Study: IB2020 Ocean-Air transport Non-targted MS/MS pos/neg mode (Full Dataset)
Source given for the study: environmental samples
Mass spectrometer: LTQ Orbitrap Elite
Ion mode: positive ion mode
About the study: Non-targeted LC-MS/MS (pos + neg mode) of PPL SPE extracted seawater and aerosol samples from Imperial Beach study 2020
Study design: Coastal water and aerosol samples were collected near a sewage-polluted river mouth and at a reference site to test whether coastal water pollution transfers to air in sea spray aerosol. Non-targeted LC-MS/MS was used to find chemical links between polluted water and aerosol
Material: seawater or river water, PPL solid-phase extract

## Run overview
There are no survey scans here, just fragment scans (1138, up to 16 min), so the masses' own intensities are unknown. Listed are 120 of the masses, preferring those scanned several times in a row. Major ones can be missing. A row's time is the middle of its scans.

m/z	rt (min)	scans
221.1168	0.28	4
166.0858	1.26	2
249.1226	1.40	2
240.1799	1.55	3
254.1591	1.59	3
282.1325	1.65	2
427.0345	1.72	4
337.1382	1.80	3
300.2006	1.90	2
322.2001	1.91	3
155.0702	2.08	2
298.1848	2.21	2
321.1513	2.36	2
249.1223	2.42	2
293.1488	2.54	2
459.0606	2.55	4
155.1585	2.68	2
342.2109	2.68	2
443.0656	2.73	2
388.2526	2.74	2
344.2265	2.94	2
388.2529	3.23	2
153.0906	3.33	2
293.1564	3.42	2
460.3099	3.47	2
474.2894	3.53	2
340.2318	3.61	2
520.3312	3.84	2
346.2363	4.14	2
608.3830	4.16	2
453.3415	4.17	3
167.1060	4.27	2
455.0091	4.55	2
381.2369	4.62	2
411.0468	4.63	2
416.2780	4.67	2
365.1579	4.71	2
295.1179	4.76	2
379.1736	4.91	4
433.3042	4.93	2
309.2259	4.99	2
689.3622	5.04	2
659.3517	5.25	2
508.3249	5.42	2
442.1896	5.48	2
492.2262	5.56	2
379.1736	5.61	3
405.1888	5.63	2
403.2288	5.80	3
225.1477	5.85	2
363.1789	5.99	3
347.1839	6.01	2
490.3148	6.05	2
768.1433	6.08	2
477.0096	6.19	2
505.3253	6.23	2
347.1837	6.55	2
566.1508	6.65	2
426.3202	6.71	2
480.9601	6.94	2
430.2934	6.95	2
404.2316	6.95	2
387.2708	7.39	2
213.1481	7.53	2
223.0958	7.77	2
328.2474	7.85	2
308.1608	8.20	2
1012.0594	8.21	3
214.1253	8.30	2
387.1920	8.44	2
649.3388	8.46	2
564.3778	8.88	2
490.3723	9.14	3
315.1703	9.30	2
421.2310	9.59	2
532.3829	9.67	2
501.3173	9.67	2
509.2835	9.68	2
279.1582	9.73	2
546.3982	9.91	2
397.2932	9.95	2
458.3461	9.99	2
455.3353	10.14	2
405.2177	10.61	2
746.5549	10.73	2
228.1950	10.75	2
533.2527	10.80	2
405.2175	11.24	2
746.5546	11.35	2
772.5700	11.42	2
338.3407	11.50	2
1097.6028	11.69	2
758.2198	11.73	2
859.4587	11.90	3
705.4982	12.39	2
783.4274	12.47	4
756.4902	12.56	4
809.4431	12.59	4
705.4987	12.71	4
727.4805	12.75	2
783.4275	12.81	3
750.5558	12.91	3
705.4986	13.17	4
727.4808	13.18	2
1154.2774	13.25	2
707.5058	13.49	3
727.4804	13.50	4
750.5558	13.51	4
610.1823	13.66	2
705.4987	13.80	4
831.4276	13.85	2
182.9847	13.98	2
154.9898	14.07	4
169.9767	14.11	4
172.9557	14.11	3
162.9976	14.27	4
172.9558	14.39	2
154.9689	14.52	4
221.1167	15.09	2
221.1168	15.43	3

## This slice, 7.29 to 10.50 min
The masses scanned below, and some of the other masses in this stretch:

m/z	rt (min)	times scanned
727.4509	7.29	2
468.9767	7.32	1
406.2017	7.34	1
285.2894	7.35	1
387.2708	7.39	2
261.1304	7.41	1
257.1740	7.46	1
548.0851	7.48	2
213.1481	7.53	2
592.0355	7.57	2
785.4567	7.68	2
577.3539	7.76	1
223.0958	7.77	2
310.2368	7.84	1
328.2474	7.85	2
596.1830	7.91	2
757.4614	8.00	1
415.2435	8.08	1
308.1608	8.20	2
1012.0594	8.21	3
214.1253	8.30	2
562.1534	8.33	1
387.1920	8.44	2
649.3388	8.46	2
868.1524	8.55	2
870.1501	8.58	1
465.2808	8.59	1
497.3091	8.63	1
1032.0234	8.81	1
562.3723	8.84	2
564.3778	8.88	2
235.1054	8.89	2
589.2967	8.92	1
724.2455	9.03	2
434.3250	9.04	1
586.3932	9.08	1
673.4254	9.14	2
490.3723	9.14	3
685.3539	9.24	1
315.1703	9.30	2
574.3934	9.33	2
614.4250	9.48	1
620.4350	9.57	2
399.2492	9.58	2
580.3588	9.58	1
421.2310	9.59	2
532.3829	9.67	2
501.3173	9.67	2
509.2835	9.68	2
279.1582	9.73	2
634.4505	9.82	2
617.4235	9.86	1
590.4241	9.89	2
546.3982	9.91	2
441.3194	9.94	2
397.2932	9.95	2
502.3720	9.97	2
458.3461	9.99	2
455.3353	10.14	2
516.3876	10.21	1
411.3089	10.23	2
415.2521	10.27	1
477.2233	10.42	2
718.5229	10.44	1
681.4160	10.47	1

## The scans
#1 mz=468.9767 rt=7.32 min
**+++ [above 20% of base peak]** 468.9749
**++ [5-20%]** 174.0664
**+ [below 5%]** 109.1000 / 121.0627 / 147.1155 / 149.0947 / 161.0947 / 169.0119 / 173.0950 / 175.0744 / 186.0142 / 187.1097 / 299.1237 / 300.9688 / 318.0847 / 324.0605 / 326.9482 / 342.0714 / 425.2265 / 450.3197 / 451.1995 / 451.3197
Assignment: By mass alone: 149.0947 C10H13O+, 147.1155 C11H15+, 109.1000 C8H13+.

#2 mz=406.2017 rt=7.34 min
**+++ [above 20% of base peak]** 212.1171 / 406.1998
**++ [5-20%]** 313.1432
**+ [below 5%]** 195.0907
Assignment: Ion formula C26H24N5+; adduct and structure open. Likely class: Benzene and substituted derivatives.
Assigned peaks: 406.1998 = precursor; 313.1432 = C20H17N4+ (C6H7N lost); 212.1171 = C13H14N3+ (C13H10N2 lost); 195.0907 = C13H11N2+

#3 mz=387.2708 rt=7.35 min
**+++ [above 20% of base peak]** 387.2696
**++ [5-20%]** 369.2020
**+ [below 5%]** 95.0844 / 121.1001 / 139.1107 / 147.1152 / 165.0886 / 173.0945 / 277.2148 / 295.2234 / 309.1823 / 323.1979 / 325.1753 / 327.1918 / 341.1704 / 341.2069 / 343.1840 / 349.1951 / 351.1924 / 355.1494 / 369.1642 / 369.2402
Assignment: Best ion formula, uncertain: C19H40NaO6+. Another ion of the same compound would help confirm this.

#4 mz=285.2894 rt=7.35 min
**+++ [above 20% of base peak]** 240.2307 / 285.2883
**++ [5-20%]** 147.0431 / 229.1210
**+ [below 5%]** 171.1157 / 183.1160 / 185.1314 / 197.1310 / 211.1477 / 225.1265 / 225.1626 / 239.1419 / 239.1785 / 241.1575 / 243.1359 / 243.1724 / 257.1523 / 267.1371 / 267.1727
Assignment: Ion C17H37N2O+, likely [M+H]+ of C17H36N2O; structure open. This scan alone may not settle the call.
Assigned peaks: 285.2883 = precursor; 240.2307 = C15H30NO+ (C2H7N lost)
Ranked candidates for C17H36N2O [M+H]+: N-[3-(Dimethylamino)propyl]dodecanamide, CCCCCCCCCCCC(=O)NCCCN(C)C 38%; N-[2-(dimethylamino)ethyl]tridecanamide, CCCCCCCCCCCCC(=O)NCCN(C)C 7%; N-[3-(ethylamino)propyl]dodecanamide, CCCCCCCCCCCC(=O)NCCCNCC 5%; something else 50%

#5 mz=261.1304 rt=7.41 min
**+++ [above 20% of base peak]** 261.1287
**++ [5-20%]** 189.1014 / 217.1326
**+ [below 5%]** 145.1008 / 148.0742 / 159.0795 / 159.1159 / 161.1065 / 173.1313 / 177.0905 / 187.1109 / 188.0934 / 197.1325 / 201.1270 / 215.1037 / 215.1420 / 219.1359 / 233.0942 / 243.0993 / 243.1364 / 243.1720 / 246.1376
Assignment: Ion formula C10H22NaO6+; adduct and structure open. Another ion of the same compound would help confirm this.

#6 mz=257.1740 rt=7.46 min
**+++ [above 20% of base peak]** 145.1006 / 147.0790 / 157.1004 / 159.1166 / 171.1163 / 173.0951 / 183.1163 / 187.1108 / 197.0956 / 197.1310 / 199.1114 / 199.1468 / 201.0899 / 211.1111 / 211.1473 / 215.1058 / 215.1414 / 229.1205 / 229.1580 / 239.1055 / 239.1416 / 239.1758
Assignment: Best ion formula, uncertain: C14H25O4+. The call may need more than this one scan.

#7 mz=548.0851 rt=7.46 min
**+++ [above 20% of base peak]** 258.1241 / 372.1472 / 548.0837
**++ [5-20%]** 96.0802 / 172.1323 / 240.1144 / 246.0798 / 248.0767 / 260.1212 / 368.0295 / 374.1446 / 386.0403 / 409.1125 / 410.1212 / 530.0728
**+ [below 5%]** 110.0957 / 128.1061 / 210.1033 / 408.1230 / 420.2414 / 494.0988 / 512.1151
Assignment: Precursor loses H2O to 530.0728. By mass alone: 172.1323 C9H18NO2+, 128.1061 C7H14NO+, 110.0957 C7H12N+, 96.0802 C6H10N+.

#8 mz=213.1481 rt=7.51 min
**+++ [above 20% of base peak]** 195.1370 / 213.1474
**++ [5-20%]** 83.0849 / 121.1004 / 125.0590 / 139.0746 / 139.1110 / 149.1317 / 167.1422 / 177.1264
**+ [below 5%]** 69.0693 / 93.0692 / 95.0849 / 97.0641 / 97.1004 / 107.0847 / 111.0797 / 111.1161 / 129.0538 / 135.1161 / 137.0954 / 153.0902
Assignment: Ion C12H21O3+, likely [M+H]+ of C12H20O3; structure open.
Assigned peaks: 213.1474 = precursor; 195.1370 = C12H19O2+ (H2O lost); 177.1264 = C12H17O+ (2 H2O lost); 167.1422 = C11H19O+ (CH2O2 lost); 149.1317 = C11H17+ (CH2O2 + H2O lost); 139.1110 = C9H15O+ (C3H6O2 lost); 139.0746 = C8H11O2+ (C4H10O lost); 125.0590 = C7H9O2+ (C5H12O lost); 121.1004 = C9H13+ (C3H8O3 lost); 83.0849 = C6H11+ (C6H10O3 lost)
Ranked candidates for C12H20O3 [M+H]+: oxacyclotridecane-2,5-dione, O=C1CCCCCCCCOC(=O)CC1 7%; something else 93%

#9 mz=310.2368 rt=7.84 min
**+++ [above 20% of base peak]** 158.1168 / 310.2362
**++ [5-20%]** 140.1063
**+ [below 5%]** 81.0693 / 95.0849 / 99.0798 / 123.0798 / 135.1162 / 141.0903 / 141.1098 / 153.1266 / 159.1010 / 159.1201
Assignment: Ion formula C18H32NO3+; adduct and structure open.
Assigned peaks: 310.2362 = precursor; 158.1168 = C8H16NO2+ (C10H16O lost); 141.0903 = C8H13O2+ (C10H19NO lost); 140.1063 = C8H14NO+ (C10H18O2 lost); 123.0798 = C8H11O+ (C10H21NO2 lost)

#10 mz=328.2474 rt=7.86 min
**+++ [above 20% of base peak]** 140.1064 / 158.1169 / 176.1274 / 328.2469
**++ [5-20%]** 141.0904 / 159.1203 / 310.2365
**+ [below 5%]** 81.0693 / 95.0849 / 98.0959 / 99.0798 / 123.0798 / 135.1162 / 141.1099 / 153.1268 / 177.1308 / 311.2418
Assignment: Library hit: CC(C)CC1NC(=O)CCCCCCCC(C)OC(=O)CC1O; C18H33NO4; [M+H]+.
Assigned peaks: 328.2469 = precursor; 310.2365 = C18H32NO3+ (H2O lost); 176.1274 = C8H18NO3+ (C10H16O lost); 158.1169 = C8H16NO2+ (C10H18O2 lost); 140.1064 = C8H14NO+ (C10H20O3 lost); 135.1162 = C10H15+ (C8H19NO4 lost); 123.0798 = C8H11O+

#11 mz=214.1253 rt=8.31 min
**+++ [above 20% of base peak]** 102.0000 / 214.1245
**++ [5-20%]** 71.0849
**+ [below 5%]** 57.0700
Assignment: [M+H]+ of C11H19NOS: Octhilinone, CCCCCCCCn1sccc1=O.
Assigned peaks: 214.1245 = precursor; 102.0000 = C3H4NOS+ (C8H16 lost); 71.0849 = C5H11+ (C6H9NOS lost)
Ranked candidates for C11H19NOS [M+H]+: Octhilinone, CCCCCCCCn1sccc1=O 97%; something else 3%

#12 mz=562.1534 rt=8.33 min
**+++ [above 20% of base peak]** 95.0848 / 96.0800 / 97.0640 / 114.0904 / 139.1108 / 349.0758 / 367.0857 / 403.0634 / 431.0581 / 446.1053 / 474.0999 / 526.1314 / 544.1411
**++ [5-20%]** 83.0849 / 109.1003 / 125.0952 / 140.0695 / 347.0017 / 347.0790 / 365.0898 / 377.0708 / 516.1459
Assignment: Formula only (level 4): ion C26H28NO13+; adduct uncertain.
Assigned peaks: 544.1411 = C26H26NO12+ (H2O lost); 526.1314 = C26H24NO11+ (2 H2O lost); 516.1459 = C25H26NO11+ (CH2O2 lost); 474.0999 = C22H20NO11+ (C4H8O2 lost); 446.1053 = C21H20NO10+ (C5H8O3 lost); 431.0581 = C20H15O11+ (C6H13NO2 lost); 403.0634 = C19H15O10+ (C7H13NO3 lost); 377.0708 = C17H15NO9+•; 367.0857 = C13H19O12+ (C13H9NO lost); 349.0758 = C16H15NO8+•; 347.0790 = C10H19O13+; 140.0695 = C7H10NO2+; 139.1108 = C9H15O+; 125.0952 = C8H13O+; 114.0904 = C6H12NO+; 109.1003 = C8H13+; 97.0640 = C6H9O+; 96.0800 = C6H10N+; 95.0848 = C7H11+; 83.0849 = C6H11+

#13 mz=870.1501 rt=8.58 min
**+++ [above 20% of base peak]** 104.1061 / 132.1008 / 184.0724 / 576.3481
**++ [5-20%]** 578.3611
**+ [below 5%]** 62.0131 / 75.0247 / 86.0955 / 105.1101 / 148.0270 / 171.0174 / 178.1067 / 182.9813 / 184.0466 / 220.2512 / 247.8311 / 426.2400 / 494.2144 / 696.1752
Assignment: By mass alone: 132.1008 C6H14NO2+, 104.1061 C5H14NO+. Possible markers: 104.1061 (choline).

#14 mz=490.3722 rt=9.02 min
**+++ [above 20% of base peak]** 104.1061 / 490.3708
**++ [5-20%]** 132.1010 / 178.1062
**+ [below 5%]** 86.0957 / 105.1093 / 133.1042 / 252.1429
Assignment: Ion formula C26H52NO7+; adduct and structure open.
Assigned peaks: 490.3708 = precursor; 178.1062 = C7H16NO4+; 132.1010 = C6H14NO2+; 104.1061 = C5H14NO+

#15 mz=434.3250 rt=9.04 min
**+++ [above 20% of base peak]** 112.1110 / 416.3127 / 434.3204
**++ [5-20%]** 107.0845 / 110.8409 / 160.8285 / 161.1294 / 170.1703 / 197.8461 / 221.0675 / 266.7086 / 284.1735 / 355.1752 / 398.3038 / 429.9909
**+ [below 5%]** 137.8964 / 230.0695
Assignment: Precursor loses H2O to 416.3127. Candidate ion formulas, none certain: C26H44NO4+ 0.95. The first would be C26H43NO4 as [M+H]+. If C26H44NO4+: fragment formulas: 416.3127 C26H42NO3+, 398.3038 C26H40NO2+, 112.1110 C7H14N+, 107.0845 C8H11+.

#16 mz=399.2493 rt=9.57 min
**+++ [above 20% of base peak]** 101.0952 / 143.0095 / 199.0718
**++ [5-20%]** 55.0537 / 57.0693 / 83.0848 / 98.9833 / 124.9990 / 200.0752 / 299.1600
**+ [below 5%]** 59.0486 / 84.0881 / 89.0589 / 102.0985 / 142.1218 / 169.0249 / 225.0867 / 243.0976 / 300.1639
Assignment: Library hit: Tri(butoxyethyl)phosphate; C18H39O7P; [M+H]+; CCCCOCCOP(=O)(OCCOCCCC)OCCOCCCC.
Assigned peaks: 299.1600 = C12H28O6P+ (C6H12O lost); 243.0976 = C8H20O6P+ (C10H20O lost); 225.0867 = C8H18O5P+ (C10H22O2 lost); 199.0718 = C6H16O5P+; 143.0095 = C2H8O5P+; 124.9990 = C2H6O4P+; 101.0952 = C6H13O+; 98.9833 = H4O4P+; 83.0848 = C6H11+; 59.0486 = C3H7O+; 57.0693 = C4H9+

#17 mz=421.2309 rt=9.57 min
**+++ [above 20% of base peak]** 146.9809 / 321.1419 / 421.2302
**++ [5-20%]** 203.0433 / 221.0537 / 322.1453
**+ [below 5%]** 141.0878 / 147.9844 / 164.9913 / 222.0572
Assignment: Appears at about the same time as scan 16, and the two masses fit one molecule, C18H39O7P, as [M+H]+ there and [M+Na]+ here. That would make the ion C18H39NaO7P+.
Assigned peaks: 421.2302 = precursor; 321.1419 = C12H27NaO6P+ (C6H12O lost); 221.0537 = C6H15NaO5P+; 203.0433 = C6H13NaO4P+; 146.9809 = C2H5NaO4P+
Ranked candidates for C18H39O7P [M+Na]+: Tri(butoxyethyl)phosphate, CCCCOCCOP(=O)(OCCOCCCC)OCCOCCCC 17%; something else 83%

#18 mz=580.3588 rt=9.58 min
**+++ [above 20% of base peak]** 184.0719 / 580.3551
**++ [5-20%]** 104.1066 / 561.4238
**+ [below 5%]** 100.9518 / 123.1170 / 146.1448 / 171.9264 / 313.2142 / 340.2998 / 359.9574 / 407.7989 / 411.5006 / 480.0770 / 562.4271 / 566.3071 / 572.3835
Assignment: Best ion formula, uncertain: C28H55NO9P+. Likely class: Glycerophospholipids.
Assigned peaks: 580.3551 = precursor; 184.0719 = C5H15NO4P+; 104.1066 = C5H14NO+

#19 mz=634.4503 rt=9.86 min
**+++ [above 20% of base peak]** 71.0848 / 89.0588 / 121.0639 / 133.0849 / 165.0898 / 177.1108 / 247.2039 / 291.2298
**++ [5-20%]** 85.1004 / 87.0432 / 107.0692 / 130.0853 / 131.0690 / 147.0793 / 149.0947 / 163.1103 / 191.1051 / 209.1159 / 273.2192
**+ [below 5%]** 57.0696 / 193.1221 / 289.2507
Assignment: Ion formula C33H64NO10+; adduct and structure open.
Assigned peaks: 291.2298 = C19H31O2+; 289.2507 = C20H33O+; 273.2192 = C19H29O+; 247.2039 = C17H27O+; 209.1159 = C12H17O3+; 191.1051 = C12H15O2+; 177.1108 = C8H17O4+; 165.0898 = C10H13O2+; 163.1103 = C11H15O+; 149.0947 = C10H13O+; 147.0793 = C10H11O+; 133.0849 = C6H13O3+; 131.0690 = C6H11O3+; 121.0639 = C8H9O+; 107.0692 = C4H11O3+; 89.0588 = C4H9O2+; 87.0432 = C4H7O2+; 85.1004 = C6H13+; 71.0848 = C5H11+; 57.0696 = C4H9+

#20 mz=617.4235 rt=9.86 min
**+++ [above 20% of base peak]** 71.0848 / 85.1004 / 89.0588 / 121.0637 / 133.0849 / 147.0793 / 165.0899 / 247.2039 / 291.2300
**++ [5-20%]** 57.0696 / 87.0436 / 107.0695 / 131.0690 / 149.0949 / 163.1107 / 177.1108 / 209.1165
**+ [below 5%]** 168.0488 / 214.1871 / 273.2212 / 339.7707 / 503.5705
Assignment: Likely Nonoxynol-9, CCCCCCCCCc1ccc(OCCOCCOCCOCCOCCOCCOCCOCCOCCO)cc1 or a close isomer (C33H60O10, [M+H]+).
Assigned peaks: 291.2300 = C19H31O2+; 247.2039 = C17H27O+; 209.1165 = C12H17O3+; 177.1108 = C8H17O4+; 165.0899 = C10H13O2+; 163.1107 = C11H15O+; 149.0949 = C10H13O+; 147.0793 = C10H11O+; 133.0849 = C6H13O3+; 131.0690 = C6H11O3+; 121.0637 = C8H9O+; 107.0695 = C4H11O3+; 89.0588 = C4H9O2+; 87.0436 = C4H7O2+; 85.1004 = C6H13+; 71.0848 = C5H11+; 57.0696 = C4H9+
Ranked candidates for C33H60O10 [M+H]+: Nonoxynol-9, CCCCCCCCCc1ccc(OCCOCCOCCOCCOCCOCCOCCOCCOCCO)cc1 37%; CCC(C)CC(C)(CC)c1ccc(OCCOCCOCCOCCOCCOCCOCCOCCOCCO)cc1 13%; CCC(C)CCC(CC)c1ccc(OCCOCCOCCOCCOCCOCCOCCOCCOCCO)cc1 9%; CCCCCCC(C)(C)c1ccc(OCCOCCOCCOCCOCCOCCOCCOCCOCCO)cc1 6%; something else 35%

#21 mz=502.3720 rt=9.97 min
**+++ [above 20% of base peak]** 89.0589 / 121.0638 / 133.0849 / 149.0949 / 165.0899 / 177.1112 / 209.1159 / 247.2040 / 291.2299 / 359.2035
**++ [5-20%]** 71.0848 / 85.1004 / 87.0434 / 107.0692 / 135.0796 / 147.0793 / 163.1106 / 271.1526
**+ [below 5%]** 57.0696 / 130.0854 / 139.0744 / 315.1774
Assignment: Ion formula C27H52NO7+; adduct and structure open. Likely class: Benzene and substituted derivatives.
Assigned peaks: 359.2035 = C18H31O7+ (C9H21N lost); 315.1774 = C16H27O6+ (C11H25NO lost); 271.1526 = C14H23O5+; 247.2040 = C17H27O+; 209.1159 = C12H17O3+; 165.0899 = C10H13O2+; 163.1106 = C11H15O+; 149.0949 = C10H13O+; 147.0793 = C10H11O+; 135.0796 = C9H11O+; 121.0638 = C8H9O+; 107.0692 = C4H11O3+; 87.0434 = C4H7O2+; 85.1004 = C6H13+; 71.0848 = C5H11+

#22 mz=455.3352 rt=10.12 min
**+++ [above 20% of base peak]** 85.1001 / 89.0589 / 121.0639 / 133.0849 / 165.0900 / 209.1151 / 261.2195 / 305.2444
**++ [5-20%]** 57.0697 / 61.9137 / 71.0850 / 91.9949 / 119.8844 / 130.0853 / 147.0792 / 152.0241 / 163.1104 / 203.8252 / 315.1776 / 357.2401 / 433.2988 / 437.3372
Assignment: Ion C26H47O6+, likely [M+H]+ of C26H46O6; structure open.
Assigned peaks: 357.2401 = C23H33O3+; 315.1776 = C16H27O6+ (C10H20 lost); 305.2444 = C20H33O2+ (C6H14O4 lost); 261.2195 = C18H29O+ (C8H18O5 lost); 209.1151 = C12H17O3+; 165.0900 = C10H13O2+; 163.1104 = C11H15O+; 147.0792 = C10H11O+; 121.0639 = C8H9O+; 85.1001 = C6H13+; 71.0850 = C5H11+; 57.0697 = C4H9+

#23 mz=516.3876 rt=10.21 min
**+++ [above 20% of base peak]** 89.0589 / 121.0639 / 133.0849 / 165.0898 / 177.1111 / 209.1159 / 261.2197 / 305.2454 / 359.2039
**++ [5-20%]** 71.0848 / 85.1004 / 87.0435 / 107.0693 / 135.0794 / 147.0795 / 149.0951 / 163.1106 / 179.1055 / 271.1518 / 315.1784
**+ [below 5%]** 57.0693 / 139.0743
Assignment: Tentatively CCCCCCCCCCc1ccc(OCCOCCOCCOCCOCCOCCO)cc1 or a related isomer (C28H50O7, [M+NH4]+).
Assigned peaks: 359.2039 = C18H31O7+ (C10H23N lost); 315.1784 = C16H27O6+; 271.1518 = C14H23O5+; 261.2197 = C18H29O+; 209.1159 = C12H17O3+; 179.1055 = C11H15O2+; 165.0898 = C10H13O2+; 163.1106 = C11H15O+; 149.0951 = C10H13O+; 147.0795 = C10H11O+; 135.0794 = C9H11O+; 121.0639 = C8H9O+; 107.0693 = C4H11O3+; 87.0435 = C4H7O2+; 85.1004 = C6H13+; 71.0848 = C5H11+; 57.0693 = C4H9+
Ranked candidates for C28H50O7 [M+NH4]+: CCCCCCCCCCc1ccc(OCCOCCOCCOCCOCCOCCO)cc1 30%; CCCCCCCC(C)(C)c1ccc(OCCOCCOCCOCCOCCOCCO)cc1 (in silico) 3%; something else 67%

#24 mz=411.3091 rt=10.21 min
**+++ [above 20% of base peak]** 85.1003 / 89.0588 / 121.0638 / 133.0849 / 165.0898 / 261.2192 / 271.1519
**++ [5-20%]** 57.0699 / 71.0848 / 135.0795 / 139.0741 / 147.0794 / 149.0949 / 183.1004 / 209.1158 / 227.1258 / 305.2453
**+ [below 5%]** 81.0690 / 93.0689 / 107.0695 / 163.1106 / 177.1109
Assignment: Ion C24H43O5+, likely [M+H]+ of C24H42O5; structure open.
Assigned peaks: 305.2453 = C20H33O2+ (C4H10O3 lost); 271.1519 = C14H23O5+ (C10H20 lost); 261.2192 = C18H29O+ (C6H14O4 lost); 227.1258 = C12H19O4+ (C12H24O lost); 209.1158 = C12H17O3+; 183.1004 = C10H15O3+; 165.0898 = C10H13O2+; 149.0949 = C10H13O+; 147.0794 = C10H11O+; 139.0741 = C8H11O2+; 135.0795 = C9H11O+; 121.0638 = C8H9O+; 107.0695 = C4H11O3+; 85.1003 = C6H13+; 71.0848 = C5H11+; 57.0699 = C4H9+

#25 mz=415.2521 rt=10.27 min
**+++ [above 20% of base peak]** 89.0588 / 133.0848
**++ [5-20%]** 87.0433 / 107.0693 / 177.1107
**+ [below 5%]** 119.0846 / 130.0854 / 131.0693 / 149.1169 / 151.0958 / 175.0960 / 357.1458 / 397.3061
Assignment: C18H38O10, [M+H]+: Nonaethylene glycol or an isomer (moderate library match). OCCOCCOCCOCCOCCOCCOCCOCCOCCO. Belongs to Organic oxygen compounds > Organooxygen compounds.
Assigned peaks: 177.1107 = C8H17O4+; 175.0960 = C8H15O4+; 133.0848 = C6H13O3+; 131.0693 = C6H11O3+; 107.0693 = C4H11O3+; 89.0588 = C4H9O2+; 87.0433 = C4H7O2+

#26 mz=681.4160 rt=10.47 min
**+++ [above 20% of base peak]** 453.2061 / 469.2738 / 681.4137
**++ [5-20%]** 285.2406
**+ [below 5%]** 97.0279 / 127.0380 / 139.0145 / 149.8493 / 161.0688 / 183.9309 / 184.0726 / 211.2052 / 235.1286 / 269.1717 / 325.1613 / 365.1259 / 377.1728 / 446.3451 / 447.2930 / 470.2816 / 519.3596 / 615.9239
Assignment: Not annotated.

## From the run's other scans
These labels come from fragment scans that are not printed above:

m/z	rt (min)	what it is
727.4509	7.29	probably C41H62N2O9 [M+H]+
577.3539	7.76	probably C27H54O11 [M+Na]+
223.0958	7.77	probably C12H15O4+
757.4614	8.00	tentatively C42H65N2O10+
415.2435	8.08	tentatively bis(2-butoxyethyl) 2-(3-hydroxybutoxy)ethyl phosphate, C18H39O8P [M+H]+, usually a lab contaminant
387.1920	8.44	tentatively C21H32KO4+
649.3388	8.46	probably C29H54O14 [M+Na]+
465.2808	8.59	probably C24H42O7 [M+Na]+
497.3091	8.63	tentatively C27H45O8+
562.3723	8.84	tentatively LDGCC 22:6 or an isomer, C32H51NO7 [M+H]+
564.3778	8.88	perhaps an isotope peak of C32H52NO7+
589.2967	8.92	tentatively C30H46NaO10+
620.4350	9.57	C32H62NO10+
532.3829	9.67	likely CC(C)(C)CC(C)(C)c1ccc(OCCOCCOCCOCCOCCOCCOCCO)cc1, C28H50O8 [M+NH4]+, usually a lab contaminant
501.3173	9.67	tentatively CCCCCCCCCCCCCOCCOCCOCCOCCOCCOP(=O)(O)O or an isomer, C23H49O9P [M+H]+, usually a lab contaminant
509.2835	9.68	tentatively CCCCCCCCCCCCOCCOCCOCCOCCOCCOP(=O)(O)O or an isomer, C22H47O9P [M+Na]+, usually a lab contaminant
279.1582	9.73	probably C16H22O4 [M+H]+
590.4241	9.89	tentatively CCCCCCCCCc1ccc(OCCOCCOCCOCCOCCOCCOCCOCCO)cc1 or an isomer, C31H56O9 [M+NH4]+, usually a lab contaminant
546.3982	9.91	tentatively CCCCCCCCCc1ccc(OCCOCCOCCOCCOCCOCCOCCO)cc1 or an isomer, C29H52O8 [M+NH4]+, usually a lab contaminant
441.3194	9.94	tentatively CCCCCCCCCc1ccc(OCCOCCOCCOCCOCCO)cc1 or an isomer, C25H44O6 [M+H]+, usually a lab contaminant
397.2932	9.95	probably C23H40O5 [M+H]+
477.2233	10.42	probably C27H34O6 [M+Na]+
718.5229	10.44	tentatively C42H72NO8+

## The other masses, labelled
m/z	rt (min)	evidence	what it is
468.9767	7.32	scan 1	unknown
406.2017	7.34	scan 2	C26H24N5+
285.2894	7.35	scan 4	probably C17H36N2O [M+H]+
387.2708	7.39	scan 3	tentatively C19H40NaO6+
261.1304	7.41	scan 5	probably C10H22NaO6+
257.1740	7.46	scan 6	tentatively C14H25O4+
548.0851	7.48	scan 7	unknown
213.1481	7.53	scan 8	probably C12H20O3 [M+H]+
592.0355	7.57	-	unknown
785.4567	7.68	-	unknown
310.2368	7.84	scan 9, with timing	probably [M+H-H2O]+ of the molecule that gives 328.2474 (putatively CC(C)CC1NC(=O)CCCCCCCC(C)OC(=O)CC1O)
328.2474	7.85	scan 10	putatively CC(C)CC1NC(=O)CCCCCCCC(C)OC(=O)CC1O, C18H33NO4 [M+H]+
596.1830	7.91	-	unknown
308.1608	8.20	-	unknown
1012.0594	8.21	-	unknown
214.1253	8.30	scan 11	Octhilinone, C11H19NOS [M+H]+, usually a lab contaminant
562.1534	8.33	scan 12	C26H28NO13+
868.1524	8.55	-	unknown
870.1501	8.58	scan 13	unknown
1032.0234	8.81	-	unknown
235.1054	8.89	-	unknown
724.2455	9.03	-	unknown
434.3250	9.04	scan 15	unknown
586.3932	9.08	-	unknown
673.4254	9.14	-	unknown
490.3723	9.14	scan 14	C26H52NO7+
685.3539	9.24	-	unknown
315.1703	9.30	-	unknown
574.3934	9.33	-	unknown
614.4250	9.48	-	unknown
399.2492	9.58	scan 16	putatively Tri(butoxyethyl)phosphate, C18H39O7P [M+H]+, usually a lab contaminant
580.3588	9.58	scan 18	tentatively C28H55NO9P+
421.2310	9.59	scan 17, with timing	probably [M+Na]+ of the molecule that gives 399.2492 (putatively Tri(butoxyethyl)phosphate), usually a lab contaminant
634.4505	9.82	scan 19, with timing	probably [M+NH4]+ of the molecule that gives 617.4235 (likely Nonoxynol-9 or an isomer), usually a lab contaminant
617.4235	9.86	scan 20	likely Nonoxynol-9 or an isomer, C33H60O10 [M+H]+, usually a lab contaminant
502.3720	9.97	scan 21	C27H52NO7+, in a PEG-type series, so probably a contaminant
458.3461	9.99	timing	probably [M+NH4]+ of the molecule that gives 441.3194 (tentatively CCCCCCCCCc1ccc(OCCOCCOCCOCCOCCO)cc1 or an isomer), usually a lab contaminant
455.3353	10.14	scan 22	probably C26H46O6 [M+H]+
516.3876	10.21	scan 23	tentatively CCCCCCCCCCc1ccc(OCCOCCOCCOCCOCCOCCO)cc1 or an isomer, C28H50O7 [M+NH4]+, usually a lab contaminant
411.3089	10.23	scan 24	probably C24H42O5 [M+H]+
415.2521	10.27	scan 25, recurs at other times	tentatively Nonaethylene glycol or an isomer, C18H38O10 [M+H]+, usually a lab contaminant (perhaps background, or a peak's tail)
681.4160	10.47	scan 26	unknown

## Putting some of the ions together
- At 7.85 min, 2 masses probably come from one molecule, putatively CC(C)CC1NC(=O)CCCCCCCC(C)OC(=O)CC1O (C18H33NO4): 328.2474 [M+H]+ and 310.2368 [M+H-H2O]+.
- At 9.58 min, 2 masses probably come from one molecule, putatively Tri(butoxyethyl)phosphate (C18H39O7P), usually a lab contaminant: 399.2492 [M+H]+ and 421.2310 [M+Na]+.
- At 9.86 min, 2 masses probably come from one molecule, likely Nonoxynol-9 or an isomer (C33H60O10), usually a lab contaminant: 617.4235 [M+H]+ and 634.4505 [M+NH4]+.
- At 9.94 min, 2 masses probably come from one molecule, tentatively CCCCCCCCCc1ccc(OCCOCCOCCOCCOCCO)cc1 or an isomer (C25H44O6), usually a lab contaminant: 441.3194 [M+H]+ and 458.3461 [M+NH4]+.